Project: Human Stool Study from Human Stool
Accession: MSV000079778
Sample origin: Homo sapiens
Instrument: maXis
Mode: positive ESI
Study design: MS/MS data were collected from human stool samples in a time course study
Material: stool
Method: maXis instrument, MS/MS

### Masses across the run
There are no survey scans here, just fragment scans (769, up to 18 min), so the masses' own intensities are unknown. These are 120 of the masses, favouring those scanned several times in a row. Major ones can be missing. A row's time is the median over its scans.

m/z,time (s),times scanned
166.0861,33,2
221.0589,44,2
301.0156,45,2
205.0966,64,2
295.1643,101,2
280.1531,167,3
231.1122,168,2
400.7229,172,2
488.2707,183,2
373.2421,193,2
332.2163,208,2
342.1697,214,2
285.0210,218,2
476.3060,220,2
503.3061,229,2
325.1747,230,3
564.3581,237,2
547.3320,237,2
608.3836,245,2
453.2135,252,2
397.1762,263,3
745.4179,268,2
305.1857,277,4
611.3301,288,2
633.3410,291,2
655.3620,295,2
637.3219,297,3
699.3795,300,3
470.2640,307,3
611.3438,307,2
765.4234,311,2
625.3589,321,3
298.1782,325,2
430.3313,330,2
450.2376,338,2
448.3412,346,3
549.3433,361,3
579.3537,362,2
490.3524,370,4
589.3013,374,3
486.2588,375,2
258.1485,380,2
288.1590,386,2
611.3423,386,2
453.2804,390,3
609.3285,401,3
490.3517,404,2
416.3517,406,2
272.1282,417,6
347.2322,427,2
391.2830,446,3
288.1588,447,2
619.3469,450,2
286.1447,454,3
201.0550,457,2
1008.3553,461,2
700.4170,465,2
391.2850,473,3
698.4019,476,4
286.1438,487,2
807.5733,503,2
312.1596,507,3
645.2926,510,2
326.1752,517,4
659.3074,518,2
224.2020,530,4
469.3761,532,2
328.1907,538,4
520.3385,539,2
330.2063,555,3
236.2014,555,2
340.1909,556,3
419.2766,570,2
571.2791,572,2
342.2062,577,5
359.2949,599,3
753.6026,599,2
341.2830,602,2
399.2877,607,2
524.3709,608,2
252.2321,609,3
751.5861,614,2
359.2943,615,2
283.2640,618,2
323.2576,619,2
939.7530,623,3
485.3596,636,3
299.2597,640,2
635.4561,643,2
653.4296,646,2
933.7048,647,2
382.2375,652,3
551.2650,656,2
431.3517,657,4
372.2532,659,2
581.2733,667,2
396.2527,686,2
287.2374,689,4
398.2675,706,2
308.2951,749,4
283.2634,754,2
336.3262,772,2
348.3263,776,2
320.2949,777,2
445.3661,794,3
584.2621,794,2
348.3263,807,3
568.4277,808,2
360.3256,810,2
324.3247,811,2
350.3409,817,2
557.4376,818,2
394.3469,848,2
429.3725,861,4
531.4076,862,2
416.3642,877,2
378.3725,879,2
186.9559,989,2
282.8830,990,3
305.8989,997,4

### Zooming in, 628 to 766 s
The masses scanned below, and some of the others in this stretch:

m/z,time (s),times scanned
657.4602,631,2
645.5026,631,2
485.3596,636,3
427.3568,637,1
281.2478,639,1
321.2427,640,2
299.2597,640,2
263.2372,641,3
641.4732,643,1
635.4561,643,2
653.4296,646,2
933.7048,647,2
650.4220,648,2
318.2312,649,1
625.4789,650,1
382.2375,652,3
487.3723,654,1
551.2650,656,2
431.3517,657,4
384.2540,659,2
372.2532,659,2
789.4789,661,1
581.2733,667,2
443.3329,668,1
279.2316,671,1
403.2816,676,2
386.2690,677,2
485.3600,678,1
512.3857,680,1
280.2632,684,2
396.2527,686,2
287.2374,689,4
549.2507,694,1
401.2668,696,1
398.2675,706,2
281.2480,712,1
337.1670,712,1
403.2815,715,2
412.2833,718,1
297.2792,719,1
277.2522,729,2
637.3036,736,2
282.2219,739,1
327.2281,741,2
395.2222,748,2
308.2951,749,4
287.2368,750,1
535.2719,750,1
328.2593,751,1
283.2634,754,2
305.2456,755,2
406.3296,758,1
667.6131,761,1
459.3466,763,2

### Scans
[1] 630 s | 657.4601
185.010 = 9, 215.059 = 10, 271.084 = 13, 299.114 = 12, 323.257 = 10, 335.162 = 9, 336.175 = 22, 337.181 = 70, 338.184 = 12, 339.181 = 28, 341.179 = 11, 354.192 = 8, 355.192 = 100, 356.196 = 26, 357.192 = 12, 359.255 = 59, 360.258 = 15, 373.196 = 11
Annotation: Candidate ion formulas, none certain: C35H66N2O7P+, score 0.12.

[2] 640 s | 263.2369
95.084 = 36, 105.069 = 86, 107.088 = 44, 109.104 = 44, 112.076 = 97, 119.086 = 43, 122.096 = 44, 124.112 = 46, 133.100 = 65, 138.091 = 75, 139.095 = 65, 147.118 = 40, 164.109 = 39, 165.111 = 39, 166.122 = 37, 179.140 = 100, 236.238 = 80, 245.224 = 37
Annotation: Ion formula probably C18H31O+. Much of the strong signal is not assigned to this ion.

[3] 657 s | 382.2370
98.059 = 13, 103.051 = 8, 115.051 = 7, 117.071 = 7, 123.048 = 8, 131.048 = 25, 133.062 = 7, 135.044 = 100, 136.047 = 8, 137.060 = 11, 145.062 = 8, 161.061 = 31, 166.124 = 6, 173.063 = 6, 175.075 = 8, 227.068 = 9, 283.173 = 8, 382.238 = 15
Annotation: Ion C24H32NO3+, likely [M+H]+ of C24H31NO3; structure open. Class: Benzodioxoles.
Peak assignments: 98.059: C5H8NO+; 131.048: C9H7O+; 135.044: C8H7O2+; 137.060: C8H9O2+; 175.075: C11H11O2+; 227.068: C14H11O3+ loss of C10H21N; 382.238: C24H32NO3+ (precursor)
Structure candidates for C24H31NO3 [M+H]+, most likely first: O=C(C=CC=CCCCCCCC=Cc1ccc2c(c1)OCO2)N1CCCC1 (0.14); none of these (0.86)

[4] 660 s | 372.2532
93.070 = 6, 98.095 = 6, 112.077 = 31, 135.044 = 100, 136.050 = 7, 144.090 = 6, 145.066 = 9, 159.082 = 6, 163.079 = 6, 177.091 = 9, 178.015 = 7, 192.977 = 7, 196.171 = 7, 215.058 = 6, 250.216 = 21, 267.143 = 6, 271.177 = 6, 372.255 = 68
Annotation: Ion C23H34NO3+, likely [M+H]+ of C23H33NO3; structure open. Class: Benzodioxoles.
Peak assignments: 93.070: C7H9+; 135.044: C8H7O2+; 177.091: C11H13O2+ loss of C12H21NO; 196.171: C12H22NO+ loss of C11H12O2; 250.216: C16H28NO+ loss of C7H6O2; 372.255: C23H34NO3+ (precursor)
Structure candidates for C23H33NO3 [M+H]+, most likely first: 11-(1,3-benzodioxol-5-yl)-1-piperidin-1-ylundec-10-en-1-one, O=C(CCCCCCCCC=Cc1ccc2c(c1)OCO2)N1CCCCC1 (in silico) (0.11); none of these (0.89)

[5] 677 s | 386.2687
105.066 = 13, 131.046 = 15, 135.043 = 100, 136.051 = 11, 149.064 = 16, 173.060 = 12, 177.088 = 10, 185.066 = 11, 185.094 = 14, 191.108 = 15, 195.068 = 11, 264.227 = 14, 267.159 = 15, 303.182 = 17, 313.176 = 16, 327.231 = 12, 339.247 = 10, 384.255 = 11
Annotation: Ion formula probably C24H36NO3+.
Peak assignments: 135.043: C8H7O2+; 136.051: C8H8O2+•; 173.060: C11H9O2+; 185.094: C13H13O+; 195.068: C13H9NO+•; 303.182: C18H25NO3+•; 327.231: C22H31O2+ loss of C2H5NO

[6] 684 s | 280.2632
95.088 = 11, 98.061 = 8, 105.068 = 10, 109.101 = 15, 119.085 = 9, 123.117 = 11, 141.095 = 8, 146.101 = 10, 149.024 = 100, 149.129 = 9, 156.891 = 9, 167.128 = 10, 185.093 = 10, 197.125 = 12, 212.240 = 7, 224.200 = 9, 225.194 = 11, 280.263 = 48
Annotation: Ion formula probably C18H34NO+. Much of the strong signal is not assigned to this ion.

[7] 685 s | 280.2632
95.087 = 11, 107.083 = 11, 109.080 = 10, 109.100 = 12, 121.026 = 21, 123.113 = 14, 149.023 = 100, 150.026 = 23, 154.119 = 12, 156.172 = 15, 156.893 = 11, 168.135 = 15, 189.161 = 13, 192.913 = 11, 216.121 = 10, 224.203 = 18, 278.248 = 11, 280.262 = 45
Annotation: Ion formula probably C18H34NO+. Much of the strong signal is not assigned to this ion.

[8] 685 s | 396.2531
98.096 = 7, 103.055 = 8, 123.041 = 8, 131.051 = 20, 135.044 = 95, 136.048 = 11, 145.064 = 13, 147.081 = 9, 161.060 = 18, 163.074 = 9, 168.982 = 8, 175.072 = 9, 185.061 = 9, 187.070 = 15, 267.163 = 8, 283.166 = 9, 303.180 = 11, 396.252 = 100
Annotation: Ion C25H34NO3+, likely [M+H]+ of C25H33NO3; structure open. Class: Benzodioxoles.
Peak assignments: 98.096: C6H12N+; 103.055: C8H7+; 135.044: C8H7O2+; 145.064: C10H9O+; 147.081: C10H11O+; 161.060: C10H9O2+; 163.074: C10H11O2+; 283.166: C19H23O2+ loss of C6H11NO; 303.180: C18H25NO3+•; 396.252: C25H34NO3+ (precursor)

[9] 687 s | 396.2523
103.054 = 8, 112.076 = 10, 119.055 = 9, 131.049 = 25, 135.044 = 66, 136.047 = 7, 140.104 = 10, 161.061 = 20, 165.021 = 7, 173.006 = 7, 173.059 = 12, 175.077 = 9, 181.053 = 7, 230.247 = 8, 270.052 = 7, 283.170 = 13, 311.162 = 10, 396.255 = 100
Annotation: [M+H]+ of C25H33NO3; a weak lead is Piperchabamide c, O=C(C=CC=CCCCCCCC=Cc1ccc2c(c1)OCO2)N1CCCCC1 or something close to it. Class: Benzodioxoles.
Peak assignments: 103.054: C8H7+; 112.076: C6H10NO+; 131.049: C9H7O+; 135.044: C8H7O2+; 173.059: C11H9O2+; 181.053: C12H7NO+•; 283.170: C19H23O2+ loss of C6H11NO; 311.162: C20H23O3+ loss of C5H11N; 396.255: C25H34NO3+ (precursor)

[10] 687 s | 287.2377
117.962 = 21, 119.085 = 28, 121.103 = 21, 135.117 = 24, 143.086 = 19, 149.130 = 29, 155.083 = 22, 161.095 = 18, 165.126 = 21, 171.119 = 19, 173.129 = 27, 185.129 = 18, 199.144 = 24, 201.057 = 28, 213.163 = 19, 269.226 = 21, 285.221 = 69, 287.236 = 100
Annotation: Ion formula C20H31O+; adduct and structure open. Much of the strong signal is not assigned to this ion.

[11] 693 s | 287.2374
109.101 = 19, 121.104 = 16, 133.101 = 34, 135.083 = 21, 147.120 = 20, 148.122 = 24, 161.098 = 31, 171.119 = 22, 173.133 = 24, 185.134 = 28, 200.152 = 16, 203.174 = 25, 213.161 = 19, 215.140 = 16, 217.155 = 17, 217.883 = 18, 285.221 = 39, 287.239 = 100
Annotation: Ion formula C20H31O+; adduct and structure open. Much of the strong signal is not assigned to this ion.

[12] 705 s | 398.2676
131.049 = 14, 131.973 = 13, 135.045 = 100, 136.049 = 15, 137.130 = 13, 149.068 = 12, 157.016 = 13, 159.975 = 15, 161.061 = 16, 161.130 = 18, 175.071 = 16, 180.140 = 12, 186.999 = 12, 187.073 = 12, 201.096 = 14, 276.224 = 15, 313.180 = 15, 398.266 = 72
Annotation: Ion formula probably C25H36NO3+. Much of the strong signal is not assigned to this ion.

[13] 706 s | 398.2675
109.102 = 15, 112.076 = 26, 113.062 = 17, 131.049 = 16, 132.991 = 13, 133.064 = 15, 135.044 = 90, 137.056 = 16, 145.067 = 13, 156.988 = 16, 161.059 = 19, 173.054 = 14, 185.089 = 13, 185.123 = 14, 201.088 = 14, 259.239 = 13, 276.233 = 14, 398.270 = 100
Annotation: Ion formula probably C25H36NO3+.

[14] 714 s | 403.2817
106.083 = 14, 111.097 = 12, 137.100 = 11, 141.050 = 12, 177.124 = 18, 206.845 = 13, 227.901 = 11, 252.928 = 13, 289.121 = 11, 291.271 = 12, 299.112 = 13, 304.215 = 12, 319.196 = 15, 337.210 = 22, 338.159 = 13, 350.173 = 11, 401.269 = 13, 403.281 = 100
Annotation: Ion formula probably C25H39O4+. A better scan would help confirm this. Much of the strong signal is not assigned to this ion.

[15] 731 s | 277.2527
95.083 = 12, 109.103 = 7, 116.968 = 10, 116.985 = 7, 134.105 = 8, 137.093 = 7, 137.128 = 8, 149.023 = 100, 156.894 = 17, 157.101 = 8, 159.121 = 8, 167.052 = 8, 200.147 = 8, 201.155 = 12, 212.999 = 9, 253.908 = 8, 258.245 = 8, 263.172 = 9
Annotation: Ion formula probably C19H33O+. Much of the strong signal is not assigned to this ion.

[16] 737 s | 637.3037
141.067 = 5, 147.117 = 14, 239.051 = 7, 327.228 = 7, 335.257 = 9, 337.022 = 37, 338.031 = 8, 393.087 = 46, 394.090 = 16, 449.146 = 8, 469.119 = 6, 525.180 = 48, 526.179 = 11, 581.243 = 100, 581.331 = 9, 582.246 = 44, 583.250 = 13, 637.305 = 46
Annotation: Ion formula probably C33H51O8P2+.
Peak assignments: 141.067: C4H14O3P+; 147.117: C11H15+; 327.228: C15H36O5P+; 335.257: C21H35O3+; 337.022: C11H15O8P2+; 393.087: C15H23O8P2+; 449.146: C19H31O8P2+ loss of C14H20; 469.119: C21H27O8P2+ loss of C12H24; 525.180: C25H35O8P2+ loss of C8H16; 581.243: C29H43O8P2+ loss of C4H8; 637.305: C33H51O8P2+ (precursor)
Structure candidates for C33H50O8P2 [M+H]+, most likely first: CC(C)(C)c1ccc(OP2(=O)OCC3(CO2)COP(=O)(Oc2ccc(C(C)(C)C)cc2C(C)(C)C)OC3)c(C(C)(C)C)c1 (0.47); none of these (0.53)

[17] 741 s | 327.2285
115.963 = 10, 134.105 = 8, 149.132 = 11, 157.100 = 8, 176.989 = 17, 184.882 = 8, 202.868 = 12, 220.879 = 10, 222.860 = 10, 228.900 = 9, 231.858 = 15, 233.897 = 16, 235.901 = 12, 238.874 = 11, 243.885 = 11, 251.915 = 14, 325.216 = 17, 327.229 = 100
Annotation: Ion formula probably C20H32NaO2+.

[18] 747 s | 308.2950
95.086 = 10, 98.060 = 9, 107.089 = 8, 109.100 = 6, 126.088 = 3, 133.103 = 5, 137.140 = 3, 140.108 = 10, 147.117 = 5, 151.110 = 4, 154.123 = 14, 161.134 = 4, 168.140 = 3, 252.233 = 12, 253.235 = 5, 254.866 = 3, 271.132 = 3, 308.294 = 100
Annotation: Ion formula C20H38NO+; adduct and structure open. A better scan would help confirm this.

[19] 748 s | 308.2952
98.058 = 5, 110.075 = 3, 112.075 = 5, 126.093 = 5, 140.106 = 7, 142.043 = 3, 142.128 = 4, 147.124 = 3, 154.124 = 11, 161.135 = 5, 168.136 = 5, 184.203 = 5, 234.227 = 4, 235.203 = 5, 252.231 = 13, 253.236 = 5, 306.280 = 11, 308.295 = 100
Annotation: Ion formula C20H38NO+; adduct and structure open.

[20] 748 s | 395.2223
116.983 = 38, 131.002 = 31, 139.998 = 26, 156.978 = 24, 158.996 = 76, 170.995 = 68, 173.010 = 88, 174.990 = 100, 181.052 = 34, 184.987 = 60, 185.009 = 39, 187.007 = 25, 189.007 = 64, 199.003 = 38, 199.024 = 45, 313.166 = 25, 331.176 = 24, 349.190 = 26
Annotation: Reads as metal adduct ion. A better scan would help confirm this.

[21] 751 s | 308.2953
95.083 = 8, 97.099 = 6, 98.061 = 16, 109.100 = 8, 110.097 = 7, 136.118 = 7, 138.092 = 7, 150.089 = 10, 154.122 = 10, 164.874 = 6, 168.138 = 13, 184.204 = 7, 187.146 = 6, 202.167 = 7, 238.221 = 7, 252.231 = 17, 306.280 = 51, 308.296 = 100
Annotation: Ion formula probably C20H38NO+.

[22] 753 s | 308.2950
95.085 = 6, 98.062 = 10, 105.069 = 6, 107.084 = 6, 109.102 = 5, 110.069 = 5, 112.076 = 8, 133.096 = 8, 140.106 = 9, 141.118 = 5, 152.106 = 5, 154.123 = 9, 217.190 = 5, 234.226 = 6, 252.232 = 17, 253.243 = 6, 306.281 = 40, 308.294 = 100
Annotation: Ion formula probably C20H38NO+.

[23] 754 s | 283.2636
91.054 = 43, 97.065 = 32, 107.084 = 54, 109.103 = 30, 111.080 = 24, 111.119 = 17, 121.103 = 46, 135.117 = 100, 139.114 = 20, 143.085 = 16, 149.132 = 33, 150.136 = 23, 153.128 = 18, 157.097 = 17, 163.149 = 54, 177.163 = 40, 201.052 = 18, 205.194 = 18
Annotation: Ion formula C18H35O2+; adduct and structure open. A better scan would help confirm this. Much of the strong signal is not assigned to this ion.

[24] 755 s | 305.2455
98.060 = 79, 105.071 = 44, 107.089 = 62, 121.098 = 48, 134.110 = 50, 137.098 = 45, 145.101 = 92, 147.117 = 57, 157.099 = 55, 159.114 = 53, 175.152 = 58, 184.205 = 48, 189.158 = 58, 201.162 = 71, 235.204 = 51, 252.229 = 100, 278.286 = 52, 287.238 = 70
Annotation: Ion formula C18H34NaO2+; adduct and structure open. This ion alone may not settle the call. Much of the strong signal is not assigned to this ion.

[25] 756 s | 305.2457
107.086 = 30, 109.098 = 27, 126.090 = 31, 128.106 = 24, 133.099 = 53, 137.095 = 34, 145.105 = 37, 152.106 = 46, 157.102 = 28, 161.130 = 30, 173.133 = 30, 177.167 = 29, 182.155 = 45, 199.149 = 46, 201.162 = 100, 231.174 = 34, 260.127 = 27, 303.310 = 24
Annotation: Ion formula C18H34NaO2+; adduct and structure open. This ion alone may not settle the call. Much of the strong signal is not assigned to this ion.

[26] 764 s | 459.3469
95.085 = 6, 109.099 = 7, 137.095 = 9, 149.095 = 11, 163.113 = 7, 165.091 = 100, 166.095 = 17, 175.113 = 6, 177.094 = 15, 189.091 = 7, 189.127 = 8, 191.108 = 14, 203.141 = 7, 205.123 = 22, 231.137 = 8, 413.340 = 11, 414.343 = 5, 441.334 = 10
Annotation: Ion C29H47O4+, likely [M+H]+ of C29H46O4; structure open. Class: Prenol lipids.
Peak assignments: 95.085: C7H11+; 137.095: C9H13O+; 149.095: C10H13O+; 165.091: C10H13O2+; 175.113: C12H15O+; 189.091: C12H13O2+; 189.127: C13H17O+; 191.108: C12H15O2+; 203.141: C14H19O+; 205.123: C13H17O2+; 231.137: C15H19O2+; 413.340: C28H45O2+ loss of CH2O2; 441.334: C29H45O3+ loss of H2O
Structure candidates for C29H46O4 [M+H]+, most likely first: CC(=CCCC(C)CCCC(C)CCCC1(C)CCc2c(C)c(O)c(C)c(C)c2O1)C(=O)O (in silico) (0.13); Cc1c(C)c2c(c(C=O)c1O)CCC(C)(C(=O)CCC(C)CCCC(C)CCCC(C)C)O2 (0.10); none of these (0.77)

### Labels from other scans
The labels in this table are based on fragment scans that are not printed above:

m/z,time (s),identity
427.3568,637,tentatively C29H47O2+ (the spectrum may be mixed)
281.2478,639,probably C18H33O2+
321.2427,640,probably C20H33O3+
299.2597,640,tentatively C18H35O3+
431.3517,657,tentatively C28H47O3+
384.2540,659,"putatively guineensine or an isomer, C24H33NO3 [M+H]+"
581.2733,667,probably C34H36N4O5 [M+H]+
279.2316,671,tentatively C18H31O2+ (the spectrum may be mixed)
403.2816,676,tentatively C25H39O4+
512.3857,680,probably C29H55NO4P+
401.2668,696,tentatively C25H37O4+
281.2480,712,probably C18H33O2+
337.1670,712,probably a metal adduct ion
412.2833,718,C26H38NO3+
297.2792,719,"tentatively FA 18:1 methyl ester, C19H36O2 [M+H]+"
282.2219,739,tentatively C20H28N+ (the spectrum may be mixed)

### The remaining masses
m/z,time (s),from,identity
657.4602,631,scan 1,not assigned
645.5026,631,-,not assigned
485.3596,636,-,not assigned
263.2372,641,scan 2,tentatively C18H31O+ (the spectrum may be mixed)
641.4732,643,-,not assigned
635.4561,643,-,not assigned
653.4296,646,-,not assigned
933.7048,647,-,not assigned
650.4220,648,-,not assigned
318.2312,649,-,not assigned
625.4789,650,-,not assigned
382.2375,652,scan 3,probably C24H31NO3 [M+H]+
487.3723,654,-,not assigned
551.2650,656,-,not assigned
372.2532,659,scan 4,probably C23H33NO3 [M+H]+
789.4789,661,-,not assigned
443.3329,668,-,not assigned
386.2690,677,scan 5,tentatively C24H36NO3+
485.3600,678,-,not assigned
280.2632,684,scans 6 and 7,tentatively C18H34NO+ (the spectrum may be mixed)
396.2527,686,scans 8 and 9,"tentatively Piperchabamide c or an isomer, C25H33NO3 [M+H]+"
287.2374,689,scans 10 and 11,probably C20H31O+ (the spectrum may be mixed)
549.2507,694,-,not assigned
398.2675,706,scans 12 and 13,tentatively C25H36NO3+ (the spectrum may be mixed)
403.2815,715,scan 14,tentatively C25H39O4+ (the spectrum may be mixed)
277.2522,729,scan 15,tentatively C19H33O+ (the spectrum may be mixed)
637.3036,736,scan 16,tentatively C33H51O8P2+
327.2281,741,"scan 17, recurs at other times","tentatively C20H32NaO2+ (perhaps background, or a peak's tail)"
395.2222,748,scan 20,probably a metal adduct ion
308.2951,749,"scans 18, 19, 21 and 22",probably C20H38NO+
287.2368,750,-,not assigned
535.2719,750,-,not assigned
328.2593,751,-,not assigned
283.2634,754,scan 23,probably C18H35O2+ (the spectrum may be mixed)
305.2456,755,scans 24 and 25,probably C18H34NaO2+ (the spectrum may be mixed)
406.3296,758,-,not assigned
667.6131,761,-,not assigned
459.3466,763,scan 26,probably C29H46O4 [M+H]+